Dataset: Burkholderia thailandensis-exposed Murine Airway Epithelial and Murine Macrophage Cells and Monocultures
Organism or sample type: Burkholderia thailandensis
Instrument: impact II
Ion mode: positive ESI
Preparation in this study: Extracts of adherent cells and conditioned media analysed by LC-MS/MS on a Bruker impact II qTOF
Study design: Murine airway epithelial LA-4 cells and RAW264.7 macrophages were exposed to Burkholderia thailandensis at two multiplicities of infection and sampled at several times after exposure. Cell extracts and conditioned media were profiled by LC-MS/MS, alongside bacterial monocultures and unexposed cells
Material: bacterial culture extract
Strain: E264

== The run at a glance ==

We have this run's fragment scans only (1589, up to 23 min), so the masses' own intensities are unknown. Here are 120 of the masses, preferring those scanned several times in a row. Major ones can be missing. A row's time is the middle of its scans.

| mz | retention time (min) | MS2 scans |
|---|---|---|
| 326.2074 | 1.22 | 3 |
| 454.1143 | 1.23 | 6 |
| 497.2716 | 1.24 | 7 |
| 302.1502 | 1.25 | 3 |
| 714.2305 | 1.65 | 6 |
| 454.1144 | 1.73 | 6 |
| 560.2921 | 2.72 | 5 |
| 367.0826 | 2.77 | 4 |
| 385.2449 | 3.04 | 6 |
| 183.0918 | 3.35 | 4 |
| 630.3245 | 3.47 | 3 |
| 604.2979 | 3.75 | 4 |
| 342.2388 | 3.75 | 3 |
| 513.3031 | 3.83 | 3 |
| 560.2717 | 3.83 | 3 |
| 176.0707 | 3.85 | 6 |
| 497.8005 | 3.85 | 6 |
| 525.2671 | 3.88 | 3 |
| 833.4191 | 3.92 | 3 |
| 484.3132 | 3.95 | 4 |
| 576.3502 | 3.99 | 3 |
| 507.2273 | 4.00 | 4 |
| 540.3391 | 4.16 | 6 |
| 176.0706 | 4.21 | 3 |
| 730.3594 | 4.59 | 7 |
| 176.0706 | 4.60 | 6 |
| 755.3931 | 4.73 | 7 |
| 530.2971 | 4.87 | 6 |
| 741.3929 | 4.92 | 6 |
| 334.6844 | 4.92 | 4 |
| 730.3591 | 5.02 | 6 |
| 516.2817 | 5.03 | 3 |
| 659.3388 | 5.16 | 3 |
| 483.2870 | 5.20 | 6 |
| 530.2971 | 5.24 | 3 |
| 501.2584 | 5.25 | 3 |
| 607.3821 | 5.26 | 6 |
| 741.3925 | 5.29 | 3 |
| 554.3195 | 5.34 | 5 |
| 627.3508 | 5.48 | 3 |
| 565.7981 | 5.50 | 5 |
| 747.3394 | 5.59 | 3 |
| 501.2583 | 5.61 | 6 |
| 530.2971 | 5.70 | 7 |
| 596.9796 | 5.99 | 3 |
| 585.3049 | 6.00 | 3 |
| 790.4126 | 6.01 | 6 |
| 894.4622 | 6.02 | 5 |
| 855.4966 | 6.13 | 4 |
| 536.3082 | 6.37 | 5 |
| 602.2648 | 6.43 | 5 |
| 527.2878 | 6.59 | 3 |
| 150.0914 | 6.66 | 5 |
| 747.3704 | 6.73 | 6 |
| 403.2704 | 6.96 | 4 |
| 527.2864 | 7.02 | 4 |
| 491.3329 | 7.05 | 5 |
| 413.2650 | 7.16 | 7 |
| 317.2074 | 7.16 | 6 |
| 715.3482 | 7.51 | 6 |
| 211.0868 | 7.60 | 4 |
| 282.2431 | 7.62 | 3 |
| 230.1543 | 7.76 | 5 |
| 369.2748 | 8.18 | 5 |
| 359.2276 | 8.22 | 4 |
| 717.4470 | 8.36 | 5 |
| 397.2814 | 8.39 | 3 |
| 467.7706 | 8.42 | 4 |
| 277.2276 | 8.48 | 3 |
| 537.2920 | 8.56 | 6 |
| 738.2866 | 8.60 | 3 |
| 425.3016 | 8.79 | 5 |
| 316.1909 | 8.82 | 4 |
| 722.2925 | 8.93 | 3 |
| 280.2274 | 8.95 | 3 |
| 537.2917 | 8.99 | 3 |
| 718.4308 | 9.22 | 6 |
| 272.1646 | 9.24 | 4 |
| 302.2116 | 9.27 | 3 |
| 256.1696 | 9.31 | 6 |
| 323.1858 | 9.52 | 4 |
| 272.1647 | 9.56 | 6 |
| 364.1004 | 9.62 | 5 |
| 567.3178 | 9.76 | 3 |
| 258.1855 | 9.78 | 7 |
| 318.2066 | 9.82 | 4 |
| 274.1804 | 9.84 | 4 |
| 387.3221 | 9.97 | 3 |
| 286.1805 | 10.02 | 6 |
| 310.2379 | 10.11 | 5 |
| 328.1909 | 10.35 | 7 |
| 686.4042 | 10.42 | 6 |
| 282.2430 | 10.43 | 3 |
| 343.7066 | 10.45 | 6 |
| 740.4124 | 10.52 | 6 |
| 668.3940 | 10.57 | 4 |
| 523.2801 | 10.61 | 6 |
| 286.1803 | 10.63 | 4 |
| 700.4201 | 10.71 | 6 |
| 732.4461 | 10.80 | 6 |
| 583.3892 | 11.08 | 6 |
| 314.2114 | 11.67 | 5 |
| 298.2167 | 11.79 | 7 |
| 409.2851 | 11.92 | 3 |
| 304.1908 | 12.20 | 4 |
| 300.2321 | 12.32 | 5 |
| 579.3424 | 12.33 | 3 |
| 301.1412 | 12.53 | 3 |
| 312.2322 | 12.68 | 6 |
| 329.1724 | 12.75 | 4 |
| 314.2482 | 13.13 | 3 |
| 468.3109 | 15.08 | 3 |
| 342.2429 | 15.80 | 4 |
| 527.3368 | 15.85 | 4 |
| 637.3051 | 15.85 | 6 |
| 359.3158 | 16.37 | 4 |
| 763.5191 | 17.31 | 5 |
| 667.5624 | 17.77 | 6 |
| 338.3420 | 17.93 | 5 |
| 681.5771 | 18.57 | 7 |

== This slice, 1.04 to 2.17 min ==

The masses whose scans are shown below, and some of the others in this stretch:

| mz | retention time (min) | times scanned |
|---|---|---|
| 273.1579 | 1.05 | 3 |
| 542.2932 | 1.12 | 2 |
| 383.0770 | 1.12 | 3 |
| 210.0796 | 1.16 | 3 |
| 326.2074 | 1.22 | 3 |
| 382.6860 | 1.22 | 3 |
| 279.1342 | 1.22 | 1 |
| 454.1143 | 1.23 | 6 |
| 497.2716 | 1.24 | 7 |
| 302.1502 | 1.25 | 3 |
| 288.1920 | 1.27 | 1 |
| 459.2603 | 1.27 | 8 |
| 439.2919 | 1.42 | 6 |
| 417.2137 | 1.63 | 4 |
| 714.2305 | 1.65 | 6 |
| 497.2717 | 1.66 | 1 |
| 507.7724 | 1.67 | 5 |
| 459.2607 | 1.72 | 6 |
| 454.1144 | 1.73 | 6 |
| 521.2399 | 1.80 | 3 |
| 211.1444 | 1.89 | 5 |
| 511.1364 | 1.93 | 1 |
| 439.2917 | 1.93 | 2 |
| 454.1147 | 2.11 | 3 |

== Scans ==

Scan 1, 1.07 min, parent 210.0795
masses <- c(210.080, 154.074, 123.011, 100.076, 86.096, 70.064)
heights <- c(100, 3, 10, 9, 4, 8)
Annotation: Best structure, with high confidence: 3[N-Morpholino]propane sulfonic acid, O=S(=O)(O)CCCN1CCOCC1 (C7H15NO4S, [M+H]+). (p = 0.93). Likely class: Oxazinanes.
Annotated peaks: m/z 70.064 C4H8N+; m/z 86.096 C5H12N+; m/z 100.076 C5H10NO+ methylene-morpholinium; m/z 123.011 C3H7O3S+; m/z 210.080 C7H16NO4S+ (precursor)
Candidates for C7H15NO4S [M+H]+, with the chance of each: 3[N-Morpholino]propane sulfonic acid, O=S(=O)(O)CCCN1CCOCC1: 0.93; none of these: 0.07

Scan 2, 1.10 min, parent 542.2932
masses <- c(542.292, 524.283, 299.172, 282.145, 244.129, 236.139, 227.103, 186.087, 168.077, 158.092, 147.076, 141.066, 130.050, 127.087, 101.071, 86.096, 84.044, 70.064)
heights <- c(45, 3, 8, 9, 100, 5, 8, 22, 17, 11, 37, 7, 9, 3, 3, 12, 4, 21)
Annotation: Likely formula C23H39N7O8 ([M+H]+, ion C23H40N7O8+). (p = 0.99). Likely class: Polypeptides.
Annotated peaks: m/z 70.064 C4H8N+; m/z 84.044 C4H6NO+; m/z 86.096 C5H12N+; m/z 130.050 C5H8NO3+; m/z 141.066 C6H9N2O2+; m/z 147.076 C5H11N2O3+; m/z 158.092 C6H12N3O2+; m/z 168.077 C7H10N3O2+; m/z 186.087 C7H12N3O3+; m/z 236.139 C12H18N3O2+; m/z 244.129 C10H18N3O4+; m/z 282.145 C13H20N3O4+; m/z 299.172 C13H23N4O4+; m/z 542.292 C23H40N7O8+ (precursor)
Candidates for C23H39N7O8 [M+H]+, with the chance of each: CC(C)CC(NC(=O)CNC(=O)C(N)CCC(N)=O)C(=O)N1CCCC1C(=O)NC(CCC(N)=O)C(=O)O (in silico): 0.10; CCC(C)C(NC(=O)CNC(=O)C(N)CCC(N)=O)C(=O)N1CCCC1C(=O)NC(CCC(N)=O)C(=O)O (in silico): 0.03; none of these: 0.87

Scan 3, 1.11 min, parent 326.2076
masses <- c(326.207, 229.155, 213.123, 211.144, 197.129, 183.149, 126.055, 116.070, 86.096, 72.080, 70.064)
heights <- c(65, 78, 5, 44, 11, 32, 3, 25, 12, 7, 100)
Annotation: Likely formula C16H27N3O4 ([M+H]+, ion C16H28N3O4+). (p = 0.95).
Annotated peaks: m/z 70.064 C4H8N+; m/z 72.080 C4H10N+; m/z 86.096 C5H12N+; m/z 116.070 C5H10NO2+; m/z 183.149 C10H19N2O+; m/z 197.129 C10H17N2O2+; m/z 211.144 C11H19N2O2+; m/z 213.123 C10H17N2O3+; m/z 229.155 C11H21N2O3+; m/z 326.207 C16H28N3O4+ (precursor)
Candidates for C16H27N3O4 [M+H]+, with the chance of each: Pro-Ile-Pro, CCC(C)C(NC(=O)C1CCCN1)C(=O)N1CCCC1C(=O)O: 0.13; Ile-Pro-Pro, CCC(C)C(N)C(=O)N1CCCC1C(=O)N1CCCC1C(=O)O: 0.08; Pro-Leu-Pro, CC(C)CC(NC(=O)C1CCCN1)C(=O)N1CCCC1C(=O)O: 0.07; none of these: 0.72

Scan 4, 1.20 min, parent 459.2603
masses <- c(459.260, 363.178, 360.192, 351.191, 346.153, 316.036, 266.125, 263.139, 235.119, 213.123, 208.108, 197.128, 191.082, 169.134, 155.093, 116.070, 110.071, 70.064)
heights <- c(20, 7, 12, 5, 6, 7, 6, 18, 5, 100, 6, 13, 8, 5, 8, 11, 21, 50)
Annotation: Likely formula C24H34N4O5 ([M+H]+, ion C24H35N4O5+). (p = 0.99). Likely class: Polypeptides.
Annotated peaks: m/z 70.064 C4H8N+; m/z 110.071 C5H8N3+; m/z 116.070 C5H10NO2+; m/z 155.093 C6H11N4O+; m/z 169.134 C9H17N2O+; m/z 191.082 C10H11N2O2+; m/z 197.128 C10H17N2O2+; m/z 208.108 C10H14N3O2+; m/z 213.123 C10H17N2O3+; m/z 235.119 C11H15N4O2+; m/z 263.139 C14H19N2O3+; m/z 351.191 C18H27N2O5+; m/z 360.192 C19H26N3O4+; m/z 459.260 C24H35N4O5+ (precursor)

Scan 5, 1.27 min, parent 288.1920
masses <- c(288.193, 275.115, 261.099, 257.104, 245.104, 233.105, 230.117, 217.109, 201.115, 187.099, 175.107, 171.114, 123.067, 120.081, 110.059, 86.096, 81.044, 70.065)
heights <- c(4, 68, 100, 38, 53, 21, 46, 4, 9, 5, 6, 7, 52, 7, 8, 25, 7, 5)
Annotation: Best ion formula, uncertain: C13H26N3O4+. Some main peaks are unassigned, so the spectrum may be mixed.

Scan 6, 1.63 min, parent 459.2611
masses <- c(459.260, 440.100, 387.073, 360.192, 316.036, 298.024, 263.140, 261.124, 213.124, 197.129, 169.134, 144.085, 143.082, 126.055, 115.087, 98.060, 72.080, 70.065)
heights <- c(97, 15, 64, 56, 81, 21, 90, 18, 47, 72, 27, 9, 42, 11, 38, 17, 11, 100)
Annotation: Likely formula C24H34N4O5 ([M+H]+, ion C24H35N4O5+). (p = 1.00). Likely class: Polypeptides.
Annotated peaks: m/z 70.065 C4H8N+; m/z 72.080 C4H10N+; m/z 98.060 C5H8NO+; m/z 115.087 C5H11N2O+; m/z 126.055 C6H8NO2+; m/z 143.082 C6H11N2O2+; m/z 169.134 C9H17N2O+; m/z 197.129 C10H17N2O2+; m/z 213.124 C10H17N2O3+; m/z 261.124 C14H17N2O3+; m/z 263.140 C14H19N2O3+; m/z 360.192 C19H26N3O4+; m/z 459.260 C24H35N4O5+ (precursor)
Candidates for C24H34N4O5 [M+H]+, with the chance of each: CC(C)C(N)C(=O)N1CCCC1C(=O)N1CCCC1C(=O)NC(Cc1ccccc1)C(=O)O (in silico): 0.19; none of these: 0.81

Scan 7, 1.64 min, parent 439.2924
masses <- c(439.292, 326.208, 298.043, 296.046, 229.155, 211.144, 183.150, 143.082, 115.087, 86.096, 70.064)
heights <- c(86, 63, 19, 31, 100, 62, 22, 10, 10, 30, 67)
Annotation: Likely formula C22H38N4O5 ([M+H]+, ion C22H39N4O5+). (p = 0.98). Likely class: Polypeptides.
Annotated peaks: m/z 70.064 C4H8N+; m/z 86.096 C5H12N+; m/z 115.087 C5H11N2O+; m/z 143.082 C6H11N2O2+; m/z 183.150 C10H19N2O+; m/z 211.144 C11H19N2O2+; m/z 229.155 C11H21N2O3+; m/z 326.208 C16H28N3O4+; m/z 439.292 C22H39N4O5+ (precursor)
Candidates for C22H38N4O5 [M+H]+, with the chance of each: CCC(C)C(N)C(=O)N1CCCC1C(=O)N1CCCC1C(=O)NC(C(=O)O)C(C)CC (in silico): 0.04; CC(C)CC(N)C(=O)N1CCCC1C(=O)N1CCCC1C(=O)NC(CC(C)C)C(=O)O: 0.04; CCC(C)C(NC(=O)C1CCCN1C(=O)C1CCCN1C(=O)C(N)CC(C)C)C(=O)O (in silico): 0.03; none of these: 0.89

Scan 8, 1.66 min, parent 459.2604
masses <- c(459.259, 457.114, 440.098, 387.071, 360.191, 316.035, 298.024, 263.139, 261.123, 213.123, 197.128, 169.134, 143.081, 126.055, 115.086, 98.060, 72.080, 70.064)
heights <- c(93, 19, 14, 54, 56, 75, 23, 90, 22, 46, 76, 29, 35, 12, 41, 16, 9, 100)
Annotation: Likely formula C24H34N4O5 ([M+H]+, ion C24H35N4O5+). (p = 1.00).
Annotated peaks: m/z 70.064 C4H8N+; m/z 72.080 C4H10N+; m/z 98.060 C5H8NO+; m/z 115.086 C5H11N2O+; m/z 126.055 C6H8NO2+; m/z 143.081 C6H11N2O2+; m/z 169.134 C9H17N2O+; m/z 197.128 C10H17N2O2+; m/z 213.123 C10H17N2O3+; m/z 261.123 C14H17N2O3+; m/z 263.139 C14H19N2O3+; m/z 360.191 C19H26N3O4+; m/z 459.259 C24H35N4O5+ (precursor)
Candidates for C24H34N4O5 [M+H]+, with the chance of each: CC(C)C(N)C(=O)N1CCCC1C(=O)N1CCCC1C(=O)NC(Cc1ccccc1)C(=O)O (in silico): 0.19; none of these: 0.81

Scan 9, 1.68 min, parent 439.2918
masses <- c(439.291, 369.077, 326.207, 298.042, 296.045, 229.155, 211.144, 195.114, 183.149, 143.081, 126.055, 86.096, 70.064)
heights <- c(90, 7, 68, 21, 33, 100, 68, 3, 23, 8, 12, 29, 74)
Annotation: Likely formula C22H38N4O5 ([M+H]+, ion C22H39N4O5+). (p = 0.98).
Annotated peaks: m/z 70.064 C4H8N+; m/z 86.096 C5H12N+; m/z 126.055 C6H8NO2+; m/z 143.081 C6H11N2O2+; m/z 183.149 C10H19N2O+; m/z 211.144 C11H19N2O2+; m/z 229.155 C11H21N2O3+; m/z 326.207 C16H28N3O4+; m/z 439.291 C22H39N4O5+ (precursor)
Candidates for C22H38N4O5 [M+H]+, with the chance of each: CCC(C)C(N)C(=O)N1CCCC1C(=O)N1CCCC1C(=O)NC(C(=O)O)C(C)CC (in silico): 0.04; CC(C)CC(N)C(=O)N1CCCC1C(=O)N1CCCC1C(=O)NC(CC(C)C)C(=O)O: 0.04; CCC(C)C(NC(=O)C1CCCN1C(=O)C1CCCN1C(=O)C(N)CC(C)C)C(=O)O (in silico): 0.03; none of these: 0.89

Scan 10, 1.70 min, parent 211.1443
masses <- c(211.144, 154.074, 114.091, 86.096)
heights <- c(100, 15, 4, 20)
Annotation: Likely formula C11H18N2O2 ([M+H]+, ion C11H19N2O2+). (p = 0.93).
Annotated peaks: m/z 86.096 C5H12N+; m/z 114.091 C6H12NO+; m/z 154.074 C7H10N2O2+•; m/z 211.144 C11H19N2O2+ (precursor)
Candidates for C11H18N2O2 [M+H]+, with the chance of each: Cyclo(proline-leucine), CC(C)CC1NC(=O)C2CCCN2C1=O: 0.27; none of these: 0.73

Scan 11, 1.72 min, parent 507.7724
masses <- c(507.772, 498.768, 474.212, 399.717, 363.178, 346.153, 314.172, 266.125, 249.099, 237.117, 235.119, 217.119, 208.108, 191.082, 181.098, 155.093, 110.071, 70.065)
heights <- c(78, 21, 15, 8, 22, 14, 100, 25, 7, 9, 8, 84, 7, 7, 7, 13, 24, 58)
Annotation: Fragments with one fitting formula: 155.093 C6H11N4O+, 110.071 C5H8N3+, 70.065 C4H8N+. Often a marker: 110.071 (histidine immonium), 70.065 (proline immonium); isomers are possible.

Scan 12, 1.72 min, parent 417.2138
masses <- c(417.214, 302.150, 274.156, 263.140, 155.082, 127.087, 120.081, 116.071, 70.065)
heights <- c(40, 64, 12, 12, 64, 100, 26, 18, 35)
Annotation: Likely formula C21H28N4O5 ([M+H]+, ion C21H29N4O5+). (p = 1.00). Likely class: Polypeptides.
Annotated peaks: m/z 70.065 C4H8N+; m/z 116.071 C5H10NO2+; m/z 120.081 C8H10N+; m/z 127.087 C6H11N2O+; m/z 155.082 C7H11N2O2+; m/z 274.156 C15H20N3O2+; m/z 302.150 C16H20N3O3+; m/z 417.214 C21H29N4O5+ (precursor)
Candidates for C21H28N4O5 [M+H]+, with the chance of each: NCC(=O)N1CCCC1C(=O)NC(Cc1ccccc1)C(=O)N1CCCC1C(=O)O (in silico): 0.21; none of these: 0.79

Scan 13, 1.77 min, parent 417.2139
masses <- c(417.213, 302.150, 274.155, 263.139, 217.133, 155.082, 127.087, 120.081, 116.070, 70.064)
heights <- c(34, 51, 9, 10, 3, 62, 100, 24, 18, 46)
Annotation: Likely formula C21H28N4O5 ([M+H]+, ion C21H29N4O5+). (p = 1.00). Likely class: Polypeptides.
Annotated peaks: m/z 70.064 C4H8N+; m/z 116.070 C5H10NO2+; m/z 120.081 C8H10N+; m/z 127.087 C6H11N2O+; m/z 155.082 C7H11N2O2+; m/z 263.139 C14H19N2O3+; m/z 274.155 C15H20N3O2+; m/z 302.150 C16H20N3O3+; m/z 417.213 C21H29N4O5+ (precursor)
Candidates for C21H28N4O5 [M+H]+, with the chance of each: NCC(=O)N1CCCC1C(=O)NC(Cc1ccccc1)C(=O)N1CCCC1C(=O)O (in silico): 0.21; none of these: 0.79

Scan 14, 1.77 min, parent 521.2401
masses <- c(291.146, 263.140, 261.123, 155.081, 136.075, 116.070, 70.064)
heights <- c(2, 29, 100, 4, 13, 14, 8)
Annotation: Composition C28H33N4O6+; not identified further. (p = 0.99). Likely class: Carboxylic acids and derivatives.
Annotated peaks: m/z 70.064 C4H8N+; m/z 116.070 C5H10NO2+; m/z 136.075 C8H10NO+; m/z 155.081 C7H11N2O2+; m/z 261.123 C14H17N2O3+; m/z 263.140 C14H19N2O3+

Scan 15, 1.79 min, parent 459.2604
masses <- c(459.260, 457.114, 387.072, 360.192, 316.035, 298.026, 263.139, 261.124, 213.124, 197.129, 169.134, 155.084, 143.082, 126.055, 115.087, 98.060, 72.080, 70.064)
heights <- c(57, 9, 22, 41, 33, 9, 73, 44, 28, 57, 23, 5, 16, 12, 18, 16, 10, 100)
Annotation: Likely formula C24H34N4O5 ([M+H]+, ion C24H35N4O5+). (p = 1.00). Likely class: Polypeptides.
Annotated peaks: m/z 70.064 C4H8N+; m/z 72.080 C4H10N+; m/z 98.060 C5H8NO+; m/z 115.087 C5H11N2O+; m/z 126.055 C6H8NO2+; m/z 143.082 C6H11N2O2+; m/z 169.134 C9H17N2O+; m/z 197.129 C10H17N2O2+; m/z 213.124 C10H17N2O3+; m/z 261.124 C14H17N2O3+; m/z 263.139 C14H19N2O3+; m/z 360.192 C19H26N3O4+; m/z 459.260 C24H35N4O5+ (precursor)
Candidates for C24H34N4O5 [M+H]+, with the chance of each: CC(C)C(N)C(=O)N1CCCC1C(=O)N1CCCC1C(=O)NC(Cc1ccccc1)C(=O)O (in silico): 0.19; none of these: 0.81

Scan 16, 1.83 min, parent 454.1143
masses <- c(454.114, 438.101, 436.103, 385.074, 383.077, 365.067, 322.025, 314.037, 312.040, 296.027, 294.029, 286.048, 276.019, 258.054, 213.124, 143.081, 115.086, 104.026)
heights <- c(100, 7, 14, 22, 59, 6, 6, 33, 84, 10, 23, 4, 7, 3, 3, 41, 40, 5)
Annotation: Likely formula C17H25Cl2N3O7 ([M+H]+, ion C17H26Cl2N3O7+). (p = 0.98).
Annotated peaks: m/z 104.026 C4H7ClN+; m/z 115.086 C5H11N2O+; m/z 143.081 C6H11N2O2+; m/z 276.019 C11H12Cl2NO3+; m/z 286.048 C12H13ClNO5+; m/z 294.029 C11H14Cl2NO4+; m/z 296.027 C8H11ClN3O7+; m/z 312.040 C11H16Cl2NO5+; m/z 322.025 C12H14Cl2NO5+; m/z 365.067 C14H19Cl2N2O5+; m/z 383.077 C14H21Cl2N2O6+; m/z 436.103 C17H24Cl2N3O6+; m/z 454.114 C17H26Cl2N3O7+ (precursor)
Candidates for C17H25Cl2N3O7 [M+H]+, with the chance of each: CC(N)C(=O)NC(C)C(=O)NC1C2C(=C(O)OC1(C)C(Cl)Cl)C(=O)CC(O)C2O (in silico): 0.09; CC(N)C(=O)CC(NC1C2C(C(=O)CC(O)C2O)C(=O)OC1(C)C(Cl)Cl)C(N)=O: 0.08; none of these: 0.83

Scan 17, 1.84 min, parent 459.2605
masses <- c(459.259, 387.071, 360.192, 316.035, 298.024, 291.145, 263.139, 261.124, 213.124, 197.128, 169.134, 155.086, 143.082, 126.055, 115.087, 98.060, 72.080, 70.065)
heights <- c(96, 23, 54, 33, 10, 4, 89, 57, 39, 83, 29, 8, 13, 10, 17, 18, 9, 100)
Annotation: Likely formula C24H34N4O5 ([M+H]+, ion C24H35N4O5+). (p = 1.00). Likely class: Polypeptides.
Annotated peaks: m/z 70.065 C4H8N+; m/z 72.080 C4H10N+; m/z 98.060 C5H8NO+; m/z 115.087 C5H11N2O+; m/z 126.055 C6H8NO2+; m/z 143.082 C6H11N2O2+; m/z 155.086 C12H11+; m/z 169.134 C9H17N2O+; m/z 197.128 C10H17N2O2+; m/z 213.124 C10H17N2O3+; m/z 261.124 C14H17N2O3+; m/z 263.139 C14H19N2O3+; m/z 360.192 C19H26N3O4+; m/z 459.259 C24H35N4O5+ (precursor)
Candidates for C24H34N4O5 [M+H]+, with the chance of each: CC(C)C(N)C(=O)N1CCCC1C(=O)N1CCCC1C(=O)NC(Cc1ccccc1)C(=O)O (in silico): 0.19; none of these: 0.81

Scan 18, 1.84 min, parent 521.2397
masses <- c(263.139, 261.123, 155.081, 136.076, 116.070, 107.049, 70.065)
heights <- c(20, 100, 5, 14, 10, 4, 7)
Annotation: Composition C28H33N4O6+; not identified further. (p = 0.99). Likely class: Carboxylic acids and derivatives.
Annotated peaks: m/z 70.065 C4H8N+; m/z 116.070 C5H10NO2+; m/z 136.076 C8H10NO+; m/z 155.081 C7H11N2O2+; m/z 261.123 C14H17N2O3+; m/z 263.139 C14H19N2O3+

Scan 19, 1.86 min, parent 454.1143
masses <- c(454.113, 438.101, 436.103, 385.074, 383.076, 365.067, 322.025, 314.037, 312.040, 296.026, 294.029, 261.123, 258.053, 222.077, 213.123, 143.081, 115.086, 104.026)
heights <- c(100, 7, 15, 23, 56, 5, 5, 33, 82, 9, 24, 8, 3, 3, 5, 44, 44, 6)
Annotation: Likely formula C17H25Cl2N3O7 ([M+H]+, ion C17H26Cl2N3O7+). (p = 0.97).
Annotated peaks: m/z 104.026 C4H7ClN+; m/z 115.086 C5H11N2O+; m/z 143.081 C6H11N2O2+; m/z 213.123 C10H17N2O3+; m/z 258.053 C11H13ClNO4+; m/z 261.123 C14H17N2O3+; m/z 294.029 C11H14Cl2NO4+; m/z 312.040 C11H16Cl2NO5+; m/z 322.025 C12H14Cl2NO5+; m/z 365.067 C14H19Cl2N2O5+; m/z 383.076 C14H21Cl2N2O6+; m/z 436.103 C17H24Cl2N3O6+; m/z 454.113 C17H26Cl2N3O7+ (precursor)
Candidates for C17H25Cl2N3O7 [M+H]+, with the chance of each: CC(N)C(=O)NC(C)C(=O)NC1C2C(=C(O)OC1(C)C(Cl)Cl)C(=O)CC(O)C2O (in silico): 0.09; CC(N)C(=O)CC(NC1C2C(C(=O)CC(O)C2O)C(=O)OC1(C)C(Cl)Cl)C(N)=O: 0.08; none of these: 0.83

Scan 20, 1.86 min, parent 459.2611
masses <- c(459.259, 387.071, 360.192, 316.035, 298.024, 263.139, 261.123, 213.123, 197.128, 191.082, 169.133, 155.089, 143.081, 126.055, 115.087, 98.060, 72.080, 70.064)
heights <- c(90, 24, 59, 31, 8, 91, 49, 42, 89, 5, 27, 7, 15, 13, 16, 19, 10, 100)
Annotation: Likely formula C24H34N4O5 ([M+H]+, ion C24H35N4O5+). (p = 1.00). Likely class: Polypeptides.
Annotated peaks: m/z 70.064 C4H8N+; m/z 72.080 C4H10N+; m/z 98.060 C5H8NO+; m/z 115.087 C5H11N2O+; m/z 126.055 C6H8NO2+; m/z 143.081 C6H11N2O2+; m/z 169.133 C9H17N2O+; m/z 191.082 C10H11N2O2+; m/z 197.128 C10H17N2O2+; m/z 213.123 C10H17N2O3+; m/z 261.123 C14H17N2O3+; m/z 263.139 C14H19N2O3+; m/z 360.192 C19H26N3O4+; m/z 459.259 C24H35N4O5+ (precursor)
Candidates for C24H34N4O5 [M+H]+, with the chance of each: CC(C)C(N)C(=O)N1CCCC1C(=O)N1CCCC1C(=O)NC(Cc1ccccc1)C(=O)O (in silico): 0.19; none of these: 0.81

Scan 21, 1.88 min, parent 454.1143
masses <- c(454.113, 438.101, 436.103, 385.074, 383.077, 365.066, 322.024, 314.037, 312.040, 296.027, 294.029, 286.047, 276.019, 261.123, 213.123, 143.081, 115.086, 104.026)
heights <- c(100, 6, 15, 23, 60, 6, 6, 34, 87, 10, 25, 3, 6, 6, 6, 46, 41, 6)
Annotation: Likely formula C17H25Cl2N3O7 ([M+H]+, ion C17H26Cl2N3O7+). (p = 0.97).
Annotated peaks: m/z 104.026 C4H7ClN+; m/z 115.086 C5H11N2O+; m/z 143.081 C6H11N2O2+; m/z 213.123 C10H17N2O3+; m/z 261.123 C14H17N2O3+; m/z 276.019 C11H12Cl2NO3+; m/z 294.029 C11H14Cl2NO4+; m/z 312.040 C11H16Cl2NO5+; m/z 322.024 C12H14Cl2NO5+; m/z 365.066 C14H19Cl2N2O5+; m/z 383.077 C14H21Cl2N2O6+; m/z 436.103 C17H24Cl2N3O6+; m/z 454.113 C17H26Cl2N3O7+ (precursor)
Candidates for C17H25Cl2N3O7 [M+H]+, with the chance of each: CC(N)C(=O)NC(C)C(=O)NC1C2C(=C(O)OC1(C)C(Cl)Cl)C(=O)CC(O)C2O (in silico): 0.09; CC(N)C(=O)CC(NC1C2C(C(=O)CC(O)C2O)C(=O)OC1(C)C(Cl)Cl)C(N)=O: 0.08; none of these: 0.83

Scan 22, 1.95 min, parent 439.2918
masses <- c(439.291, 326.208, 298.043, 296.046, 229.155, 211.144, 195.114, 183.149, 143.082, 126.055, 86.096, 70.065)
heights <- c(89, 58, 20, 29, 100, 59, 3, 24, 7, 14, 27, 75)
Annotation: Likely formula C22H38N4O5 ([M+H]+, ion C22H39N4O5+). (p = 0.98). Likely class: Polypeptides.
Annotated peaks: m/z 70.065 C4H8N+; m/z 86.096 C5H12N+; m/z 126.055 C6H8NO2+; m/z 143.082 C6H11N2O2+; m/z 183.149 C10H19N2O+; m/z 211.144 C11H19N2O2+; m/z 229.155 C11H21N2O3+; m/z 326.208 C16H28N3O4+; m/z 439.291 C22H39N4O5+ (precursor)
Candidates for C22H38N4O5 [M+H]+, with the chance of each: CC(C)CC(N)C(=O)N1CCCC1C(=O)N1CCCC1C(=O)NC(CC(C)C)C(=O)O: 0.04; CCC(C)C(NC(=O)C1CCCN1C(=O)C1CCCN1C(=O)C(N)CC(C)C)C(=O)O (in silico): 0.04; CCC(C)C(N)C(=O)N1CCCC1C(=O)N1CCCC1C(=O)NC(C(=O)O)C(C)CC (in silico): 0.03; CCC(C)C(N)C(=O)N1CCCC1C(=O)N1CCCC1C(=O)NC(CC(C)C)C(=O)O (in silico): 0.03; none of these: 0.86

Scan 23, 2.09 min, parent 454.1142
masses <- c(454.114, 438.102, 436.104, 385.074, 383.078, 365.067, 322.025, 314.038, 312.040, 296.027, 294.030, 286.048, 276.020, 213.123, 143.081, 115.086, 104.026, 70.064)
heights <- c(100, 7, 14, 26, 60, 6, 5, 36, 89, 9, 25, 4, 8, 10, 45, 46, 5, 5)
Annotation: Likely formula C17H25Cl2N3O7 ([M+H]+, ion C17H26Cl2N3O7+). (p = 0.97).
Annotated peaks: m/z 70.064 C4H8N+; m/z 104.026 C4H7ClN+; m/z 115.086 C5H11N2O+; m/z 143.081 C6H11N2O2+; m/z 213.123 C10H17N2O3+; m/z 276.020 C11H12Cl2NO3+; m/z 286.048 C12H13ClNO5+; m/z 294.030 C11H14Cl2NO4+; m/z 296.027 C8H11ClN3O7+; m/z 312.040 C11H16Cl2NO5+; m/z 322.025 C12H14Cl2NO5+; m/z 365.067 C14H19Cl2N2O5+; m/z 383.078 C14H21Cl2N2O6+; m/z 436.104 C17H24Cl2N3O6+; m/z 454.114 C17H26Cl2N3O7+ (precursor)
Candidates for C17H25Cl2N3O7 [M+H]+, with the chance of each: CC(N)C(=O)NC(C)C(=O)NC1C2C(=C(O)OC1(C)C(Cl)Cl)C(=O)CC(O)C2O (in silico): 0.09; CC(N)C(=O)CC(NC1C2C(C(=O)CC(O)C2O)C(=O)OC1(C)C(Cl)Cl)C(N)=O: 0.08; none of these: 0.83

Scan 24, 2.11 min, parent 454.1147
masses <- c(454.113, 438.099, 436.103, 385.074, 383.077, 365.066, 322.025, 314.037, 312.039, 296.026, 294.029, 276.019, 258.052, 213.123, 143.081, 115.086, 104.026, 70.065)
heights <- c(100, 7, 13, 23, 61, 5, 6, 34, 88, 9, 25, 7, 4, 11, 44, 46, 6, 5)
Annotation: Likely formula C17H25Cl2N3O7 ([M+H]+, ion C17H26Cl2N3O7+). (p = 0.98).
Annotated peaks: m/z 70.065 C4H8N+; m/z 104.026 C4H7ClN+; m/z 115.086 C5H11N2O+; m/z 143.081 C6H11N2O2+; m/z 213.123 C10H17N2O3+; m/z 258.052 C11H13ClNO4+; m/z 276.019 C11H12Cl2NO3+; m/z 294.029 C11H14Cl2NO4+; m/z 312.039 C11H16Cl2NO5+; m/z 322.025 C12H14Cl2NO5+; m/z 365.066 C14H19Cl2N2O5+; m/z 383.077 C14H21Cl2N2O6+; m/z 436.103 C17H24Cl2N3O6+; m/z 454.113 C17H26Cl2N3O7+ (precursor)
Candidates for C17H25Cl2N3O7 [M+H]+, with the chance of each: CC(N)C(=O)NC(C)C(=O)NC1C2C(=C(O)OC1(C)C(Cl)Cl)C(=O)CC(O)C2O (in silico): 0.09; CC(N)C(=O)CC(NC1C2C(C(=O)CC(O)C2O)C(=O)OC1(C)C(Cl)Cl)C(N)=O: 0.08; none of these: 0.83

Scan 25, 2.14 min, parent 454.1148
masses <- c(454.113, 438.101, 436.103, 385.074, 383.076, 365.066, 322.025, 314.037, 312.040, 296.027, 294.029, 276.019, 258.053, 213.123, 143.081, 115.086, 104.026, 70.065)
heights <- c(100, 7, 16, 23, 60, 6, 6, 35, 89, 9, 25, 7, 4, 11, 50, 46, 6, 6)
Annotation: Likely formula C17H25Cl2N3O7 ([M+H]+, ion C17H26Cl2N3O7+). (p = 0.97).
Annotated peaks: m/z 70.065 C4H8N+; m/z 104.026 C4H7ClN+; m/z 115.086 C5H11N2O+; m/z 143.081 C6H11N2O2+; m/z 213.123 C10H17N2O3+; m/z 258.053 C11H13ClNO4+; m/z 276.019 C11H12Cl2NO3+; m/z 294.029 C11H14Cl2NO4+; m/z 312.040 C11H16Cl2NO5+; m/z 322.025 C12H14Cl2NO5+; m/z 365.066 C14H19Cl2N2O5+; m/z 383.076 C14H21Cl2N2O6+; m/z 436.103 C17H24Cl2N3O6+; m/z 454.113 C17H26Cl2N3O7+ (precursor)
Candidates for C17H25Cl2N3O7 [M+H]+, with the chance of each: CC(N)C(=O)NC(C)C(=O)NC1C2C(=C(O)OC1(C)C(Cl)Cl)C(=O)CC(O)C2O (in silico): 0.09; CC(N)C(=O)CC(NC1C2C(C(=O)CC(O)C2O)C(=O)OC1(C)C(Cl)Cl)C(N)=O: 0.08; none of these: 0.83

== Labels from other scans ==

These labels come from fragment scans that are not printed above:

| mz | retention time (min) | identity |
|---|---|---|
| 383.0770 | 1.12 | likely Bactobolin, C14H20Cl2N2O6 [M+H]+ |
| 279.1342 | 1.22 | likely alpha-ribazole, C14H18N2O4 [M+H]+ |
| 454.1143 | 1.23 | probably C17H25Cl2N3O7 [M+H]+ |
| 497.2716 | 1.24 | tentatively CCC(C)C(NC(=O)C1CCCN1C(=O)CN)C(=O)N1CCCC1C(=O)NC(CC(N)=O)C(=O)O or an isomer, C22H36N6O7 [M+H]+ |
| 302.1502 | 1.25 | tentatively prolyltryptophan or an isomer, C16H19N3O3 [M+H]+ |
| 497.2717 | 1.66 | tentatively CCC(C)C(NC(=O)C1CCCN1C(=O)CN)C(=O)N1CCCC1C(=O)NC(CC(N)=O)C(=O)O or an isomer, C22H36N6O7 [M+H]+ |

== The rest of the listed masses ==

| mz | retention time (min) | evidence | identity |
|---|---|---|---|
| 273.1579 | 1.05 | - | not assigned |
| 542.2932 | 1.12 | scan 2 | probably C23H39N7O8 [M+H]+ |
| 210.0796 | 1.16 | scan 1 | 3[N-Morpholino]propane sulfonic acid, C7H15NO4S [M+H]+, usually a lab contaminant |
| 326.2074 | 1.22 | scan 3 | probably C16H27N3O4 [M+H]+ |
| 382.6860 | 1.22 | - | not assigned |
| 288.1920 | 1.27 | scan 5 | tentatively C13H26N3O4+ (the spectrum may be mixed) |
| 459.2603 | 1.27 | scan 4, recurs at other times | probably C24H34N4O5 [M+H]+ (perhaps background, or a peak's tail) |
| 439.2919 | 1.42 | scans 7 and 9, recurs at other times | probably C22H38N4O5 [M+H]+ (perhaps background, or a peak's tail) |
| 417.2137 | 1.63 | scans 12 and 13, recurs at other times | probably C21H28N4O5 [M+H]+ (perhaps background, or a peak's tail) |
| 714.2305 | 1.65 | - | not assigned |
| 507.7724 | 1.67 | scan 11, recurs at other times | not assigned (perhaps background, or a peak's tail) |
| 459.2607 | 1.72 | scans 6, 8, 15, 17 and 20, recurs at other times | probably C24H34N4O5 [M+H]+ (perhaps background, or a peak's tail) |
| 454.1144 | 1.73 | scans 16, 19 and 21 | probably C17H25Cl2N3O7 [M+H]+ |
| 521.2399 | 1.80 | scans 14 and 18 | C28H33N4O6+ |
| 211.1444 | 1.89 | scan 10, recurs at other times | probably C11H18N2O2 [M+H]+ (perhaps background, or a peak's tail) |
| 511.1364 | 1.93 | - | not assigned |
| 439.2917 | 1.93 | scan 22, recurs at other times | probably C22H38N4O5 [M+H]+ (perhaps background, or a peak's tail) |
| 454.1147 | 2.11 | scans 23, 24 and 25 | probably C17H25Cl2N3O7 [M+H]+ |